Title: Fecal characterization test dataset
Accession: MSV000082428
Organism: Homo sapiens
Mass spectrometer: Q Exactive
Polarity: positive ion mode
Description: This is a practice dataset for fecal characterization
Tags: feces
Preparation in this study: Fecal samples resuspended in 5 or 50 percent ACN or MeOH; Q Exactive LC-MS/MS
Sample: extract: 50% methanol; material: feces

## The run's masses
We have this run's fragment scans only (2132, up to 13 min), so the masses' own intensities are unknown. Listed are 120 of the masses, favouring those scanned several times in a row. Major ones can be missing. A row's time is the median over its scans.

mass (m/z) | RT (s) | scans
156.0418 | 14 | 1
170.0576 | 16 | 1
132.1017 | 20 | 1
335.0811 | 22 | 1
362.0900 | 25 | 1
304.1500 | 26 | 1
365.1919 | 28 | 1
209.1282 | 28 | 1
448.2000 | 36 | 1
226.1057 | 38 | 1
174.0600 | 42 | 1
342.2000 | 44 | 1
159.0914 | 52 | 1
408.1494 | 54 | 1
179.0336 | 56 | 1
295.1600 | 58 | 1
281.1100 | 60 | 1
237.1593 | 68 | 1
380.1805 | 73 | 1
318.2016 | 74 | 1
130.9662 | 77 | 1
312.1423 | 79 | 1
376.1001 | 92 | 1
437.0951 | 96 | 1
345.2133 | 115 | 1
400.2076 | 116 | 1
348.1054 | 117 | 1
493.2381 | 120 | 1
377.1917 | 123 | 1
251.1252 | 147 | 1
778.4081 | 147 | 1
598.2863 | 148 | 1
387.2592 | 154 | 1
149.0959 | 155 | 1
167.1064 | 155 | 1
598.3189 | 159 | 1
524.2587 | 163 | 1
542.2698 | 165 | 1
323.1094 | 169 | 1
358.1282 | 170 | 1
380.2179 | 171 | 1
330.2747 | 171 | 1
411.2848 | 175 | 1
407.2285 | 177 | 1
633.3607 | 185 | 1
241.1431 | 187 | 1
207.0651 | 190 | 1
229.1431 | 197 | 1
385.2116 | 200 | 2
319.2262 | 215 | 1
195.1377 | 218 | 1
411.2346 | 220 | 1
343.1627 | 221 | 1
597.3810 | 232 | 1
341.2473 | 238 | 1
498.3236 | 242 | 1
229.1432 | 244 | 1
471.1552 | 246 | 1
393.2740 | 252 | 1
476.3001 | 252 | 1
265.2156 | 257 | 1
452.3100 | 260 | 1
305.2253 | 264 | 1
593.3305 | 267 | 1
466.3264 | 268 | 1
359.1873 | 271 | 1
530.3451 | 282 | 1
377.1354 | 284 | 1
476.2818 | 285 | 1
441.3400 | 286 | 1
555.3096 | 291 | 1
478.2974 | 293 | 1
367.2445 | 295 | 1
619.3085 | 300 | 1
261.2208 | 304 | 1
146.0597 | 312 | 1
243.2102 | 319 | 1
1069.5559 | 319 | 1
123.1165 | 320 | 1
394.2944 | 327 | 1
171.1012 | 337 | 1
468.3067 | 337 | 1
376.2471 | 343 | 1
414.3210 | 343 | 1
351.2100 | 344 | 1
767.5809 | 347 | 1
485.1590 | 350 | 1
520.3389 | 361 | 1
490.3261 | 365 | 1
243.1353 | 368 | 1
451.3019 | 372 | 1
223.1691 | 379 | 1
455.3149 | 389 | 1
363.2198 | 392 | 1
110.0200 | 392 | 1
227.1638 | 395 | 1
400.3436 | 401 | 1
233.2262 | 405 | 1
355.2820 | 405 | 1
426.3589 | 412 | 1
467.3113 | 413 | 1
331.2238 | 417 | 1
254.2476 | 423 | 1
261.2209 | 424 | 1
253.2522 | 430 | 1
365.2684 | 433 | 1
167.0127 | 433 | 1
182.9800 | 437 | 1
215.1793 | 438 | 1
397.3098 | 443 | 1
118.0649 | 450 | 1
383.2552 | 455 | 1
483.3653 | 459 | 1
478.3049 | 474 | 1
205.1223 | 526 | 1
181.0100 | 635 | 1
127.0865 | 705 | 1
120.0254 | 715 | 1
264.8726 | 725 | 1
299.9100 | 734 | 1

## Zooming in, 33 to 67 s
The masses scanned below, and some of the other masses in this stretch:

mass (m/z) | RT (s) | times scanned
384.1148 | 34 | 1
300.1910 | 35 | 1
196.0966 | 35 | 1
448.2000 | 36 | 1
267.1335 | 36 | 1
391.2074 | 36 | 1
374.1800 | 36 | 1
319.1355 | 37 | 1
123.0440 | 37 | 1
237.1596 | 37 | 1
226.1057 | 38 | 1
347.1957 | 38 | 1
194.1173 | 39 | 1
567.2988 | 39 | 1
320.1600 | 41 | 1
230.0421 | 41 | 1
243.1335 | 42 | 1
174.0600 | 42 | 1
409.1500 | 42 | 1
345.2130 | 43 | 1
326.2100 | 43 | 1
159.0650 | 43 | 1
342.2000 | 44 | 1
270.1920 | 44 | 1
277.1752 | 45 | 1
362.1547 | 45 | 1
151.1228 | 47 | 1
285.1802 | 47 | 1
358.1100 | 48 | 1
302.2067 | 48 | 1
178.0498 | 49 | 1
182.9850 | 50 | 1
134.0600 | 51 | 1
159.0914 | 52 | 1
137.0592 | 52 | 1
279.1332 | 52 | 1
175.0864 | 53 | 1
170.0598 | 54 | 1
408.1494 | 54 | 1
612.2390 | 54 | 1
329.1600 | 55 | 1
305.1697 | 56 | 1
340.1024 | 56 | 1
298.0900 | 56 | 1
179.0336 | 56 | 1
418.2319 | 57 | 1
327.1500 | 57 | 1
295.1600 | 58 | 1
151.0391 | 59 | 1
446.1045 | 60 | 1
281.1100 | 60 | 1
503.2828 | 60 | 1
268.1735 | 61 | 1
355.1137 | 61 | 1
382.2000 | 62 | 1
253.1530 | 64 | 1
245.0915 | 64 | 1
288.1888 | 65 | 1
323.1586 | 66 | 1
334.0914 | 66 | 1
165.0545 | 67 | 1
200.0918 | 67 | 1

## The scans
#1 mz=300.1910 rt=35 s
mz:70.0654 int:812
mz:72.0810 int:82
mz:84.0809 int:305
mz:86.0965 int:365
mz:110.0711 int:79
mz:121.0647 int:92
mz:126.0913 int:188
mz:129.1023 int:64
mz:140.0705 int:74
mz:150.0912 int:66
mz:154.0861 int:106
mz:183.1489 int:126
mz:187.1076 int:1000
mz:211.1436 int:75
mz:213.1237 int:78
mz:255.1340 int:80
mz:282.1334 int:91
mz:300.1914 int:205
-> Likely formula C14H25N3O4 ([M+H]+, ion C14H26N3O4+). (p = 0.96).
Peak formulas, by exact mass: 70.0654 = C4H8N+ | 72.0810 = C4H10N+ | 84.0809 = C5H10N+ | 86.0965 = C5H12N+ | 110.0711 = C5H8N3+ (loss of C9H18O4) | 121.0647 = C8H9O+ (loss of C6H17N3O3) | 126.0913 = C7H12NO+ (loss of C7H14N2O3) | 129.1023 = C6H13N2O+ (loss of C8H13NO3) | 140.0705 = C7H10NO2+ (loss of C7H16N2O2) | 150.0912 = C9H12NO+ (loss of C5H14N2O3) | 154.0861 = C8H12NO2+ (loss of C6H14N2O2) | 183.1489 = C10H19N2O+ (loss of C4H7NO3) | 187.1076 = C8H15N2O3+ (loss of C6H11NO) | 211.1436 = C11H19N2O2+ (loss of C3H7NO2) | 213.1237 = C10H17N2O3+ (loss of C4H9NO) | 255.1340 = C12H19N2O4+ (loss of C2H7N) | 300.1914 = C14H26N3O4+ precursor
Candidates for C14H25N3O4 [M+H]+, with the chance of each: Ile-Pro-Ala, CCC(C)C(N)C(=O)N1CCCC1C(=O)NC(C)C(=O)O: 0.16 | Leu-Pro-Ala, CC(C)CC(N)C(=O)N1CCCC1C(=O)NC(C)C(=O)O: 0.11 | none of these: 0.73

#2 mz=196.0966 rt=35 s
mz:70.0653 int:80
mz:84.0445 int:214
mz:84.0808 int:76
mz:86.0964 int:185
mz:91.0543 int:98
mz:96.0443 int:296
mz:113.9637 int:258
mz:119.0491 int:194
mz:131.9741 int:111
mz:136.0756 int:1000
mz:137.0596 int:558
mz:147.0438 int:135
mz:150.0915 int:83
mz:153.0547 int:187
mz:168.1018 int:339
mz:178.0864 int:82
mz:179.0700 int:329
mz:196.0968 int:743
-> [M+H]+ of C10H13NO3; best candidate, uncertain: Tyrosine methyl ester, COC(=O)C(N)Cc1ccc(O)cc1. (p = 0.55).
Peak formulas, by exact mass: 70.0653 = C4H8N+ (loss of C6H6O3) | 84.0445 = C4H6NO+ (loss of C6H8O2) | 84.0808 = C5H10N+ (loss of C5H4O3) | 91.0543 = C7H7+ (loss of C3H7NO3) | 96.0443 = C5H6NO+ (loss of C5H8O2) | 119.0491 = C8H7O+ (loss of C2H7NO2) | 136.0756 = C8H10NO+ (loss of C2H4O2) | 137.0596 = C8H9O2+ (loss of C2H5NO) | 147.0438 = C9H7O2+ | 150.0915 = C9H12NO+ (loss of CH2O2) | 153.0547 = C8H9O3+ (loss of C2H5N) | 168.1018 = C9H14NO2+ (loss of CO) | 178.0864 = C10H12NO2+ (loss of H2O) | 179.0700 = C10H11O3+ (loss of NH3) | 196.0968 = C10H14NO3+ precursor
Candidates for C10H13NO3 [M+H]+, with the chance of each: Tyrosine methyl ester, COC(=O)C(N)Cc1ccc(O)cc1: 0.55 | none of these: 0.45

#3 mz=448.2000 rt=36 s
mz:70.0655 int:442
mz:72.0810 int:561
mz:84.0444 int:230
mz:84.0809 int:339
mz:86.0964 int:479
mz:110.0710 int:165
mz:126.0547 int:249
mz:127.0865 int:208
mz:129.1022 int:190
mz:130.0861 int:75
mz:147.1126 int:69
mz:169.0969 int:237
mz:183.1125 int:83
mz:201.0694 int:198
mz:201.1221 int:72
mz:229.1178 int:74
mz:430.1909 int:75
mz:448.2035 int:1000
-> Losses from the precursor: H2O to 430.1909. Candidate ion formulas, none certain: C21H30N5O4S+ 0.60. Top candidate: [M+H]+ of C21H29N5O4S. Under C21H30N5O4S+: peaks explained: 430.1909 C21H28N5O3S+, 229.1178 C10H17N2O4+, 183.1125 C9H15N2O2+, 169.0969 C8H13N2O2+, 147.1126 C6H15N2O2+, 130.0861 C6H12NO2+, 129.1022 C6H13N2O+, 127.0865 C6H11N2O+, 126.0547 C6H8NO2+, 110.0710 C5H8N3+, 86.0964 C5H12N+, 84.0809 C5H10N+, 84.0444 C4H6NO+, 72.0810 C4H10N+, 70.0655 C4H8N+. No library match.

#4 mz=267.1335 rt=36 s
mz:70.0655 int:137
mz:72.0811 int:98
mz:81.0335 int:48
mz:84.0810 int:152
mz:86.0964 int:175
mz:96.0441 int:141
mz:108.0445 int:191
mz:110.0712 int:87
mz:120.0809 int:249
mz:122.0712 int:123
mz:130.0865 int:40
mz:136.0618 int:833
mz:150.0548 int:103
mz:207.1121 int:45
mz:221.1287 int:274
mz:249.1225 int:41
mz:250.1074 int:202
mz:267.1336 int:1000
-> Likely formula C13H18N2O4 ([M+H]+, ion C13H19N2O4+). (p = 0.78).
Peak formulas, by exact mass: 70.0655 = C4H8N+ (loss of C9H11NO4) | 72.0811 = C4H10N+ (loss of C9H9NO4) | 81.0335 = C5H5O+ (loss of C8H14N2O3) | 84.0810 = C5H10N+ (loss of C8H9NO4) | 86.0964 = C5H12N+ (loss of C8H7NO4) | 96.0441 = C5H6NO+ (loss of C8H13NO3) | 108.0445 = C6H6NO+ (loss of C7H13NO3) | 120.0809 = C8H10N+ (loss of C5H9NO4) | 130.0865 = C6H12NO2+ (loss of C7H7NO2) | 150.0548 = C8H8NO2+ (loss of C5H11NO2) | 207.1121 = C11H15N2O2+ (loss of C2H4O2) | 221.1287 = C12H17N2O2+ (loss of CH2O2) | 249.1225 = C13H17N2O3+ (loss of H2O) | 250.1074 = C13H16NO4+ (loss of NH3) | 267.1336 = C13H19N2O4+ precursor

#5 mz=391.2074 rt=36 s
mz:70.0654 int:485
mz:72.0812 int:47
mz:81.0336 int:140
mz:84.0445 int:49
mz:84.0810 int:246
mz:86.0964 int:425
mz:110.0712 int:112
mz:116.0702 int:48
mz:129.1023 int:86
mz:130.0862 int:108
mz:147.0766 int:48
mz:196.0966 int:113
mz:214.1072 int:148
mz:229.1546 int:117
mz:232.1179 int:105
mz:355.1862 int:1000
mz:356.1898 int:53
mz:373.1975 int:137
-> Likely formula C17H30N2O8 ([M+H]+, ion C17H31N2O8+). (p = 0.77).
Peak formulas, by exact mass: 70.0654 = C4H8N+ | 72.0812 = C4H10N+ | 81.0336 = C5H5O+ | 84.0445 = C4H6NO+ | 84.0810 = C5H10N+ | 86.0964 = C5H12N+ | 116.0702 = C5H10NO2+ | 129.1023 = C6H13N2O+ | 130.0862 = C6H12NO2+ | 147.0766 = C5H11N2O3+ | 196.0966 = C10H14NO3+ (loss of C7H17NO5) | 214.1072 = C10H16NO4+ (loss of C7H15NO4) | 229.1546 = C11H21N2O3+ (loss of C6H10O5) | 232.1179 = C10H18NO5+ (loss of C7H13NO3) | 355.1862 = C17H27N2O6+ (loss of 2 H2O) | 373.1975 = C17H29N2O7+ (loss of H2O)

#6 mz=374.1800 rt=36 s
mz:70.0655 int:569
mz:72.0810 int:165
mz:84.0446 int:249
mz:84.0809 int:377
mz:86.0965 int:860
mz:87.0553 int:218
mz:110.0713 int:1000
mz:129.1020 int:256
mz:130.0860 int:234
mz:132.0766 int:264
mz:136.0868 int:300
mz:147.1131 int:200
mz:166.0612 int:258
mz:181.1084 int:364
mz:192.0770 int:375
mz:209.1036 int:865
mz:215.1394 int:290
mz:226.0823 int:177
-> [M+H]+ of C18H23N5O4; probably CC(N)C(=O)NC(Cc1cnc[nH]1)C(=O)NC(Cc1ccccc1)C(=O)O or a near isomer. (p = 0.72).
Peak formulas, by exact mass: 70.0655 = C4H8N+ | 72.0810 = C4H10N+ | 84.0446 = C4H6NO+ | 84.0809 = C5H10N+ | 86.0965 = C5H12N+ | 87.0553 = C3H7N2O+ | 110.0713 = C5H8N3+ | 129.1020 = C6H13N2O+ | 130.0860 = C6H12NO2+ | 132.0766 = C4H10N3O2+ | 136.0868 = C7H10N3+ | 147.1131 = C6H15N2O2+ | 166.0612 = C7H8N3O2+ | 181.1084 = C8H13N4O+ (loss of C10H11NO3) | 192.0770 = C9H10N3O2+ (loss of C9H14N2O2) | 209.1036 = C9H13N4O2+ (loss of C9H11NO2) | 215.1394 = C10H19N2O3+ (loss of C8H5N3O) | 226.0823 = C9H12N3O4+ (loss of C9H12N2)

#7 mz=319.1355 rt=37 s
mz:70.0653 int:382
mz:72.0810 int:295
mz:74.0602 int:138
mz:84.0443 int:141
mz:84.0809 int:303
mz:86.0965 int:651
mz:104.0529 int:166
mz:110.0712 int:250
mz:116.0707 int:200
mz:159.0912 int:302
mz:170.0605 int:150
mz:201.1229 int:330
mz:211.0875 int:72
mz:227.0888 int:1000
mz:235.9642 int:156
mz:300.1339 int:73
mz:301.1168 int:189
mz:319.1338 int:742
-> Fragments with one fitting formula: 159.0912 C10H11N2+, 116.0707 C5H10NO2+, 110.0712 C5H8N3+, 86.0965 C5H12N+, 84.0809 C5H10N+, 84.0443 C4H6NO+, 74.0602 C3H8NO+, 72.0810 C4H10N+, 70.0653 C4H8N+. Often a marker: 159.0912 (tryptophan immonium), 110.0712 (histidine immonium), 86.0965 (leucine or isoleucine immonium); isomers are possible. No confident formula. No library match.

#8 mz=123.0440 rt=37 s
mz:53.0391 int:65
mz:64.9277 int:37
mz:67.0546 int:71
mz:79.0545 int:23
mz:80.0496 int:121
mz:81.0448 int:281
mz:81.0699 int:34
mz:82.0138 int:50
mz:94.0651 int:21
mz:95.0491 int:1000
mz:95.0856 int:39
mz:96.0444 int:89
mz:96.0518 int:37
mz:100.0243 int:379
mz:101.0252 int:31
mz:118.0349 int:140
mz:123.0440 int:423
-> Likely formula C7H6O2 ([M+H]+, ion C7H7O2+). (p = 0.78).
Peak formulas, by exact mass: 53.0391 = C4H5+ (loss of C3H2O2) | 67.0546 = C5H7+ (loss of C2O2) | 95.0491 = C6H7O+ (loss of CO) | 123.0440 = C7H7O2+ precursor

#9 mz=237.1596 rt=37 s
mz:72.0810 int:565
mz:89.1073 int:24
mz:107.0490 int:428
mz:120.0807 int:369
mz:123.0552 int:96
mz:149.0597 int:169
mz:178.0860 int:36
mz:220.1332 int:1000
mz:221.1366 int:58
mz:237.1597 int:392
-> [M+H]+ of C13H20N2O2; best candidate, uncertain: N-(4-aminobutyl)-3-(4-hydroxyphenyl)propanimidic acid, NCCCCNC(=O)CCc1ccc(O)cc1. (p = 0.63).
Peak formulas, by exact mass: 72.0810 = C4H10N+ (loss of C9H11NO2) | 107.0490 = C7H7O+ (loss of C6H14N2O) | 120.0807 = C8H10N+ (loss of C5H11NO2) | 123.0552 = C6H7N2O+ (loss of C7H14O) | 149.0597 = C9H9O2+ (loss of C4H12N2) | 220.1332 = C13H18NO2+ (loss of NH3) | 237.1597 = C13H21N2O2+ precursor
Candidates for C13H20N2O2 [M+H]+, with the chance of each: N-(4-aminobutyl)-3-(4-hydroxyphenyl)propanimidic acid, NCCCCNC(=O)CCc1ccc(O)cc1: 0.63 | N-(4-aminobutyl)-3-(2-hydroxyphenyl)propanamide, NCCCCNC(=O)CCc1ccccc1O: 0.04 | none of these: 0.33

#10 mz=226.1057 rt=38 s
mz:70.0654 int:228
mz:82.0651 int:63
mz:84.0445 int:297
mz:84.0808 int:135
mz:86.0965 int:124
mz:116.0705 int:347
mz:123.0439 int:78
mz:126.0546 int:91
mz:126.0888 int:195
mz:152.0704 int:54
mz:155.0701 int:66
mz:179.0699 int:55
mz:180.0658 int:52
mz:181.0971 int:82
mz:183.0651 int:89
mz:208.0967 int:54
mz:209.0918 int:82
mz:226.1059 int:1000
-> Ion formula probably C9H17NNaO4+. (p = 0.54).
Peak formulas, by exact mass: 70.0654 = C4H8N+ (loss of C5H9NaO4) | 82.0651 = C5H8N+ (loss of C4H9NaO4) | 84.0445 = C4H6NO+ (loss of C5H11NaO3) | 84.0808 = C5H10N+ (loss of C4H7NaO4) | 86.0965 = C5H12N+ (loss of C4H5NaO4) | 116.0705 = C5H10NO2+ (loss of C4H7NaO2) | 123.0439 = C7H7O2+ | 126.0546 = C6H8NO2+ | 126.0888 = C5H13NNaO+ (loss of C4H4O3) | 152.0704 = C8H10NO2+ | 155.0701 = C8H11O3+ | 226.1059 = C9H17NNaO4+ precursor
Candidates for C9H17NO4 [M+Na]+, with the chance of each: 4-(5-hydroxypentylamino)-4-oxobutanoic acid, O=C(O)CCC(=O)NCCCCCO: 0.20 | none of these: 0.80

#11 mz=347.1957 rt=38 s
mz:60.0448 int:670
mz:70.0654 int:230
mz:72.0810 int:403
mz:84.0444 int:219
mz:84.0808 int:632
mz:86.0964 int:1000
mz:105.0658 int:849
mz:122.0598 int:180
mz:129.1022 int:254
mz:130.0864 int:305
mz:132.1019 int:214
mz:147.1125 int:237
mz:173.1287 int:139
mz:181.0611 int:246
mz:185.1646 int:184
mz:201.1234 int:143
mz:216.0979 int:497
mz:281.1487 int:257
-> Candidate ion formulas, none certain: C19H27N2O4+ 0.69. Top candidate: [M+H]+ of C19H26N2O4. Under C19H27N2O4+: assigned product ions: 281.1487 C14H21N2O4+, 201.1234 C9H17N2O3+, 185.1646 C10H21N2O+, 181.0611 C8H9N2O3+, 173.1287 C8H17N2O2+, 147.1125 C6H15N2O2+, 132.1019 C6H14NO2+, 130.0864 C6H12NO2+, 129.1022 C6H13N2O+, 122.0598 C7H8NO+, 105.0658 C3H9N2O2+, 86.0964 C5H12N+, 84.0808 C5H10N+, 84.0444 C4H6NO+, 72.0810 C4H10N+, 70.0654 C4H8N+, 60.0448 C2H6NO+. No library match.

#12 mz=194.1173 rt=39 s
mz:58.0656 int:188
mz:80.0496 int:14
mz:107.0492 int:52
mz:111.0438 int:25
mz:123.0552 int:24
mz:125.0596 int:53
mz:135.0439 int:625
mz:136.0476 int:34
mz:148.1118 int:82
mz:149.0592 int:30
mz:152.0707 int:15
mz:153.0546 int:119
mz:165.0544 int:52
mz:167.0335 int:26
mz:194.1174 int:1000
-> Tentatively (4-carboxyphenyl)methyl-trimethylazanium, C[N+](C)(C)Cc1ccc(C(=O)O)cc1 or a related isomer (C11H16NO2, [M]+). (p = 0.51).
Peak formulas, by exact mass: 58.0656 = C3H8N+ (loss of C8H8O2) | 107.0492 = C7H7O+ (loss of C4H9NO) | 111.0438 = C6H7O2+ (loss of C5H9N) | 125.0596 = C7H9O2+ (loss of C4H7N) | 135.0439 = C8H7O2+ (loss of C3H9N) | 148.1118 = C10H14N+ (loss of CH2O2) | 149.0592 = C9H9O2+ (loss of C2H7N) | 194.1174 = C11H16NO2+ precursor
Candidates for C11H16NO2 [M]+, with the chance of each: (4-carboxyphenyl)methyl-trimethylazanium, C[N+](C)(C)Cc1ccc(C(=O)O)cc1: 0.33 | (3-carboxyphenyl)methyl-trimethylazanium, C[N+](C)(C)Cc1cccc(C(=O)O)c1: 0.06 | none of these: 0.61

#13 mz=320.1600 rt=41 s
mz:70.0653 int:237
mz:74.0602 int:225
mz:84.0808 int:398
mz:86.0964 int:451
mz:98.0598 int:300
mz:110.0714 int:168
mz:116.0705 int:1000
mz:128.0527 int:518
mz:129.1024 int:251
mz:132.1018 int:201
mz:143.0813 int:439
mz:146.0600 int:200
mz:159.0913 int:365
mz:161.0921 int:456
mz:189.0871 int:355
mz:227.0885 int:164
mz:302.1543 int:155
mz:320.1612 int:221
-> Ion formula probably C16H22N3O4+. This spectrum alone may not be enough to confirm it. (p = 0.66).
Peak formulas, by exact mass: 70.0653 = C4H8N+ | 74.0602 = C3H8NO+ | 84.0808 = C5H10N+ | 86.0964 = C5H12N+ | 98.0598 = C5H8NO+ | 110.0714 = C5H8N3+ | 116.0705 = C5H10NO2+ | 129.1024 = C6H13N2O+ (loss of C10H9NO3) | 132.1018 = C6H14NO2+ (loss of C10H8N2O2) | 143.0813 = C6H11N2O2+ (loss of C10H11NO2) | 146.0600 = C9H8NO+ (loss of C7H14N2O3) | 159.0913 = C10H11N2+ (loss of C6H11NO4) | 161.0921 = C6H13N2O3+ (loss of C10H9NO) | 189.0871 = C7H13N2O4+ (loss of C9H9N) | 320.1612 = C16H22N3O4+ precursor
Candidates for C16H21N3O4 [M+H]+, with the chance of each: Gly-Phe-Pro, NCC(=O)NC(Cc1ccccc1)C(=O)N1CCCC1C(=O)O: 0.07 | Gly-Pro-Phe, NCC(=O)N1CCCC1C(=O)NC(Cc1ccccc1)C(=O)O: 0.03 | none of these: 0.90

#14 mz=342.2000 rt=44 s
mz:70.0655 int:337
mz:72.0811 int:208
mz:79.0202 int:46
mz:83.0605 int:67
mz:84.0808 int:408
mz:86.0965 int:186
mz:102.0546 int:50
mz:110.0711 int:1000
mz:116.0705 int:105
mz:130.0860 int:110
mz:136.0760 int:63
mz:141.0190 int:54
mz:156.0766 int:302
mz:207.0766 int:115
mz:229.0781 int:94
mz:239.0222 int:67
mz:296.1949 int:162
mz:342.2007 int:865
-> Losses from the precursor: CH2O2 to 296.1949. Fragments with one fitting formula: 136.0760 C8H10NO+, 130.0860 C6H12NO2+, 116.0705 C5H10NO2+, 110.0711 C5H8N3+, 86.0965 C5H12N+, 84.0808 C5H10N+, 83.0605 C4H7N2+, 72.0811 C4H10N+, 70.0655 C4H8N+. Often a marker: 110.0711 (histidine immonium), 86.0965 (leucine or isoleucine immonium), 84.0808 (lysine or pipecolate immonium); isomers are possible. Candidate ion formulas, none certain: C20H28N3S+ 0.39. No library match.

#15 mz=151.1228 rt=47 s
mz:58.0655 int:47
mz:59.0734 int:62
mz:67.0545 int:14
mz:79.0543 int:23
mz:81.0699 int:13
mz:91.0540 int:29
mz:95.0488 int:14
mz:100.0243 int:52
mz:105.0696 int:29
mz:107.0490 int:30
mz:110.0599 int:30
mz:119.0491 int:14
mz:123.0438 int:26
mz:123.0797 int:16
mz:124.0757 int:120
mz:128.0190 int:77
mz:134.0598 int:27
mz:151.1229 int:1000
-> Ion formula probably C9H15N2+. This spectrum alone may not be enough to confirm it.

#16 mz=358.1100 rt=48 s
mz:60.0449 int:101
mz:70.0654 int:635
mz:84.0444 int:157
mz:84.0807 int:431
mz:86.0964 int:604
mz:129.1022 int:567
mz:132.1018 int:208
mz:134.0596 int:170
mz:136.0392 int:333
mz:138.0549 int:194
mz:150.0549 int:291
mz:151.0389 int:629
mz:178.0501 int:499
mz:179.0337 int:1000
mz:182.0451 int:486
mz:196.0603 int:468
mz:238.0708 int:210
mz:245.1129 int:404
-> Fragments with one fitting formula: 138.0549 C7H8NO2+, 132.1018 C6H14NO2+, 129.1022 C6H13N2O+, 86.0964 C5H12N+, 84.0807 C5H10N+, 84.0444 C4H6NO+, 70.0654 C4H8N+, 60.0449 C2H6NO+. Often a marker: 86.0964 (leucine or isoleucine immonium), 84.0807 (lysine or pipecolate immonium), 84.0444 (glutamate or glutamine fragment); isomers are possible. No confident formula. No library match.

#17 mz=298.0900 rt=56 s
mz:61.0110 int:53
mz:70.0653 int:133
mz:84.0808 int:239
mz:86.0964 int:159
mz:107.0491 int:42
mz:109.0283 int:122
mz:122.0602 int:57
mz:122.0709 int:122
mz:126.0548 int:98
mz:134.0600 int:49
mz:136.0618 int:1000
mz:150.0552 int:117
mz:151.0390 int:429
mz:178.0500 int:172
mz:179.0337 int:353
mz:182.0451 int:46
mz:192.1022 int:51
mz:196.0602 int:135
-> Fragments with one fitting formula: 136.0618 C5H6N5+, 126.0548 C6H8NO2+, 122.0709 C6H8N3+, 122.0602 C7H8NO+, 109.0283 C6H5O2+, 86.0964 C5H12N+, 84.0808 C5H10N+, 70.0653 C4H8N+. Often a marker: 136.0618 (protonated adenine), 86.0964 (leucine or isoleucine immonium), 84.0808 (lysine or pipecolate immonium); isomers are possible. No confident formula. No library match.

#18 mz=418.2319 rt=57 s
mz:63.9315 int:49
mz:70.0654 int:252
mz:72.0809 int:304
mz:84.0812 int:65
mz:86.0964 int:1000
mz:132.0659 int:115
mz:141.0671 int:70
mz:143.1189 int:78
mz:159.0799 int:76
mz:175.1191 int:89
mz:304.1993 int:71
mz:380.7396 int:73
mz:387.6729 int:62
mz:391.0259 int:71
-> Fragments with one fitting formula: 132.0659 C5H10NO3+, 86.0964 C5H12N+, 84.0812 C5H10N+, 72.0809 C4H10N+, 70.0654 C4H8N+. Often a marker: 86.0964 (leucine or isoleucine immonium), 70.0654 (proline immonium); isomers are possible. No confident formula. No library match.

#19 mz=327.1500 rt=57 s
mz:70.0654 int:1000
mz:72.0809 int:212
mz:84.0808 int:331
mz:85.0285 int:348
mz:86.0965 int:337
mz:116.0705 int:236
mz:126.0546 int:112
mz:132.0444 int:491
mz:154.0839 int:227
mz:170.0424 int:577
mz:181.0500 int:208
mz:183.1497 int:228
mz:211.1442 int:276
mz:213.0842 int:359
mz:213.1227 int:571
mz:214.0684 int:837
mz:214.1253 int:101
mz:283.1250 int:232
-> Fragments with one fitting formula: 126.0546 C6H8NO2+, 116.0705 C5H10NO2+, 86.0965 C5H12N+, 85.0285 C4H5O2+, 84.0808 C5H10N+, 72.0809 C4H10N+, 70.0654 C4H8N+. Often a marker: 86.0965 (leucine or isoleucine immonium), 84.0808 (lysine or pipecolate immonium), 70.0654 (proline immonium); isomers are possible. No confident formula. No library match.

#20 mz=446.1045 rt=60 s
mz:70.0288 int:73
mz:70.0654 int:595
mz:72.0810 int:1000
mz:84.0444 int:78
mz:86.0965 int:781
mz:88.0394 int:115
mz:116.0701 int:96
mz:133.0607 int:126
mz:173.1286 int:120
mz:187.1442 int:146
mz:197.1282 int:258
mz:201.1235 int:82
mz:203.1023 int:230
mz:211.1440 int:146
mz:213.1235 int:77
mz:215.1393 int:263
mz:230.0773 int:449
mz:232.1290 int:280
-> Fragments with one fitting formula: 173.1286 C8H17N2O2+, 116.0701 C5H10NO2+, 88.0394 C3H6NO2+, 86.0965 C5H12N+, 84.0444 C4H6NO+, 72.0810 C4H10N+, 70.0654 C4H8N+, 70.0288 C3H4NO+. Often a marker: 86.0965 (leucine or isoleucine immonium), 70.0654 (proline immonium); isomers are possible. Candidate ion formulas, none certain: C17H24N3O7S2+ 0.46; C16H20N3O12+ 0.09. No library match.

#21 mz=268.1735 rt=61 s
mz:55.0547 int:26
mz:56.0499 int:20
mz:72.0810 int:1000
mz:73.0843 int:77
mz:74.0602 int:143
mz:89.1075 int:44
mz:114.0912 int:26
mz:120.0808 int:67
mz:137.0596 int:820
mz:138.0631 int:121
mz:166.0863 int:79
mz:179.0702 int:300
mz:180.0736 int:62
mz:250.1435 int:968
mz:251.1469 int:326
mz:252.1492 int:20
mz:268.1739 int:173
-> [M+H]+ of C14H22N2O3; best candidate, uncertain: COc1cc(CCC(=O)NCCCCN)ccc1O. The selected precursor is its M+1 isotope peak. (p = 0.68)

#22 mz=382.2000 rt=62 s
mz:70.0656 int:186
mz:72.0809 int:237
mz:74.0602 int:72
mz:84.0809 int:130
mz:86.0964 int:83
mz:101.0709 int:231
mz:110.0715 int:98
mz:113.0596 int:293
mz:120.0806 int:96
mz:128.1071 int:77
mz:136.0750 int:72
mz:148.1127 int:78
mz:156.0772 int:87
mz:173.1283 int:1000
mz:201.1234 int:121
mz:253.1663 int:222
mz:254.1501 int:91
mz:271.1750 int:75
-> Fragments with one fitting formula: 173.1283 C8H17N2O2+, 128.1071 C7H14NO+, 120.0806 C8H10N+, 113.0596 C6H9O2+, 110.0715 C5H8N3+, 101.0709 C4H9N2O+, 86.0964 C5H12N+, 84.0809 C5H10N+, 74.0602 C3H8NO+, 72.0809 C4H10N+, 70.0656 C4H8N+. Often a marker: 70.0656 (proline immonium); isomers are possible. No confident formula. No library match.

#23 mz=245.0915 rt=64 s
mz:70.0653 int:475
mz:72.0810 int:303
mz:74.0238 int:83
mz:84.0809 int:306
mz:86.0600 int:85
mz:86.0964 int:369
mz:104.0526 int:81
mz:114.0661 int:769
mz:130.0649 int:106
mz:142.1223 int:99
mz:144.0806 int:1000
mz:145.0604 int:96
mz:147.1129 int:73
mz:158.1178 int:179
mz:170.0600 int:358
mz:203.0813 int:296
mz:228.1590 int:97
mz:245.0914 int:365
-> Ion formula probably C13H13N2O3+. This spectrum alone may not be enough to confirm it. (p = 0.56).
Peak formulas, by exact mass: 70.0653 = C4H8N+ (loss of C9H5NO3) | 74.0238 = C2H4NO2+ (loss of C11H9NO) | 86.0600 = C4H8NO+ (loss of C9H5NO2) | 130.0649 = C9H8N+ (loss of C4H5NO3) | 144.0806 = C10H10N+ (loss of C3H3NO3) | 145.0604 = C5H9N2O3+ (loss of C8H4) | 170.0600 = C11H8NO+ (loss of C2H5NO2) | 203.0813 = C11H11N2O2+ (loss of C2H2O) | 245.0914 = C13H13N2O3+ precursor

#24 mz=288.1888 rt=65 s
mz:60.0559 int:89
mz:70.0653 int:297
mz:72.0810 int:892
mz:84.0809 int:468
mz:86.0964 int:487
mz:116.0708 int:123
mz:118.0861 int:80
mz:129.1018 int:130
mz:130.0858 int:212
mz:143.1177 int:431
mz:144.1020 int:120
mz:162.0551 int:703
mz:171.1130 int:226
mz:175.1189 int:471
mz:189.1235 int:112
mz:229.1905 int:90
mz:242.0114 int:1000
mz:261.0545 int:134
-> Fragments with one fitting formula: 118.0861 C5H12NO2+, 86.0964 C5H12N+, 84.0809 C5H10N+, 72.0810 C4H10N+, 70.0653 C4H8N+. Often a marker: 86.0964 (leucine or isoleucine immonium), 84.0809 (lysine or pipecolate immonium), 70.0653 (proline immonium); isomers are possible. No confident formula. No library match.

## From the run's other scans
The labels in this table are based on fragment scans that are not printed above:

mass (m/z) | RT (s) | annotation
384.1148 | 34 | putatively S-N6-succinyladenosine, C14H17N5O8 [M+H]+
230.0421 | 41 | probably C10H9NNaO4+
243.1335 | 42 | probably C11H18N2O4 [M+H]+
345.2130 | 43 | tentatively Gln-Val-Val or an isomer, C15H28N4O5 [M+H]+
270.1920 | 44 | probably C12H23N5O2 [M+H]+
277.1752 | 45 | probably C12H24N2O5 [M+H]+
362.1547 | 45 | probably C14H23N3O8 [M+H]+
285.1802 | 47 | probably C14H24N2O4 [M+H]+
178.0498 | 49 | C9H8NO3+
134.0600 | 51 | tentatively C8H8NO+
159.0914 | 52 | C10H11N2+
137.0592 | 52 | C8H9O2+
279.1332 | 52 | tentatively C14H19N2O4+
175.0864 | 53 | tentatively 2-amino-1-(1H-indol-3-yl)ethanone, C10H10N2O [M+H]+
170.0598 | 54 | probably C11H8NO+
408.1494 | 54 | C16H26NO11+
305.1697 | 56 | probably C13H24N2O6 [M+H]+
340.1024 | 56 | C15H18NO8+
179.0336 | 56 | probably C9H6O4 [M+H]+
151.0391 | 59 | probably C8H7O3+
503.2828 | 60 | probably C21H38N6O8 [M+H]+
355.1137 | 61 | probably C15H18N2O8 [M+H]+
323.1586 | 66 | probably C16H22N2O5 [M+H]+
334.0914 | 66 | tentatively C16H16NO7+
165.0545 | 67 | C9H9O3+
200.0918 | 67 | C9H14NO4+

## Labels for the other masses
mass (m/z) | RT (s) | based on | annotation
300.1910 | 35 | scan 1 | probably C14H25N3O4 [M+H]+
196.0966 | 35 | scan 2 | tentatively Tyrosine methyl ester, C10H13NO3 [M+H]+
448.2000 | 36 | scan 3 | unknown
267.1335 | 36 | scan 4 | probably C13H18N2O4 [M+H]+
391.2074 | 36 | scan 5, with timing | probably C17H30N2O8 [M+H]+, though it may just be [M+NH4]+ of the molecule that gives 374.1800 (C18H23N5O4)
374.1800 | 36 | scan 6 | likely CC(N)C(=O)NC(Cc1cnc[nH]1)C(=O)NC(Cc1ccccc1)C(=O)O or an isomer, C18H23N5O4 [M+H]+
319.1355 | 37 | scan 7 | unknown
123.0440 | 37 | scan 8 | probably C7H6O2 [M+H]+
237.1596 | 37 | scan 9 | tentatively N-(4-aminobutyl)-3-(4-hydroxyphenyl)propanimidic acid, C13H20N2O2 [M+H]+
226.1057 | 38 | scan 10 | tentatively C9H17NNaO4+
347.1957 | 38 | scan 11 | unknown
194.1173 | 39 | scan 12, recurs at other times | tentatively (4-carboxyphenyl)methyl-trimethylazanium or an isomer, C11H16NO2 [M]+, usually a lab contaminant (perhaps background, or a peak's tail)
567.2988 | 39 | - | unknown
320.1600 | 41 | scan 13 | tentatively C16H22N3O4+
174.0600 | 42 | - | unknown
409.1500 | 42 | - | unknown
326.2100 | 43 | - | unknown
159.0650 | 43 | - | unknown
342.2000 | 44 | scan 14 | unknown
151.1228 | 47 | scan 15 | tentatively C9H15N2+
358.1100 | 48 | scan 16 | unknown
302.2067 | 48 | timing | probably [M+NH4]+ of the molecule that gives 285.1802 (C14H24N2O4)
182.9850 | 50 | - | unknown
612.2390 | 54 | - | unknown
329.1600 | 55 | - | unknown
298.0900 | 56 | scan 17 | unknown
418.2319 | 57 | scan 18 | unknown
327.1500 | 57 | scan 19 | unknown
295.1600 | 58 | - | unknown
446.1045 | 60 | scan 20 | unknown
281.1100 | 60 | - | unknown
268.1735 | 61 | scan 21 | perhaps an isotope peak of C14H23N2O3+
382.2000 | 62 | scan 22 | unknown
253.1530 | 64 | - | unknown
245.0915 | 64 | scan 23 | tentatively C13H13N2O3+
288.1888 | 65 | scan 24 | unknown

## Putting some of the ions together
- At 47 s, 2 masses probably come from one molecule, C14H24N2O4: 285.1802 [M+H]+ and 302.2067 [M+NH4]+.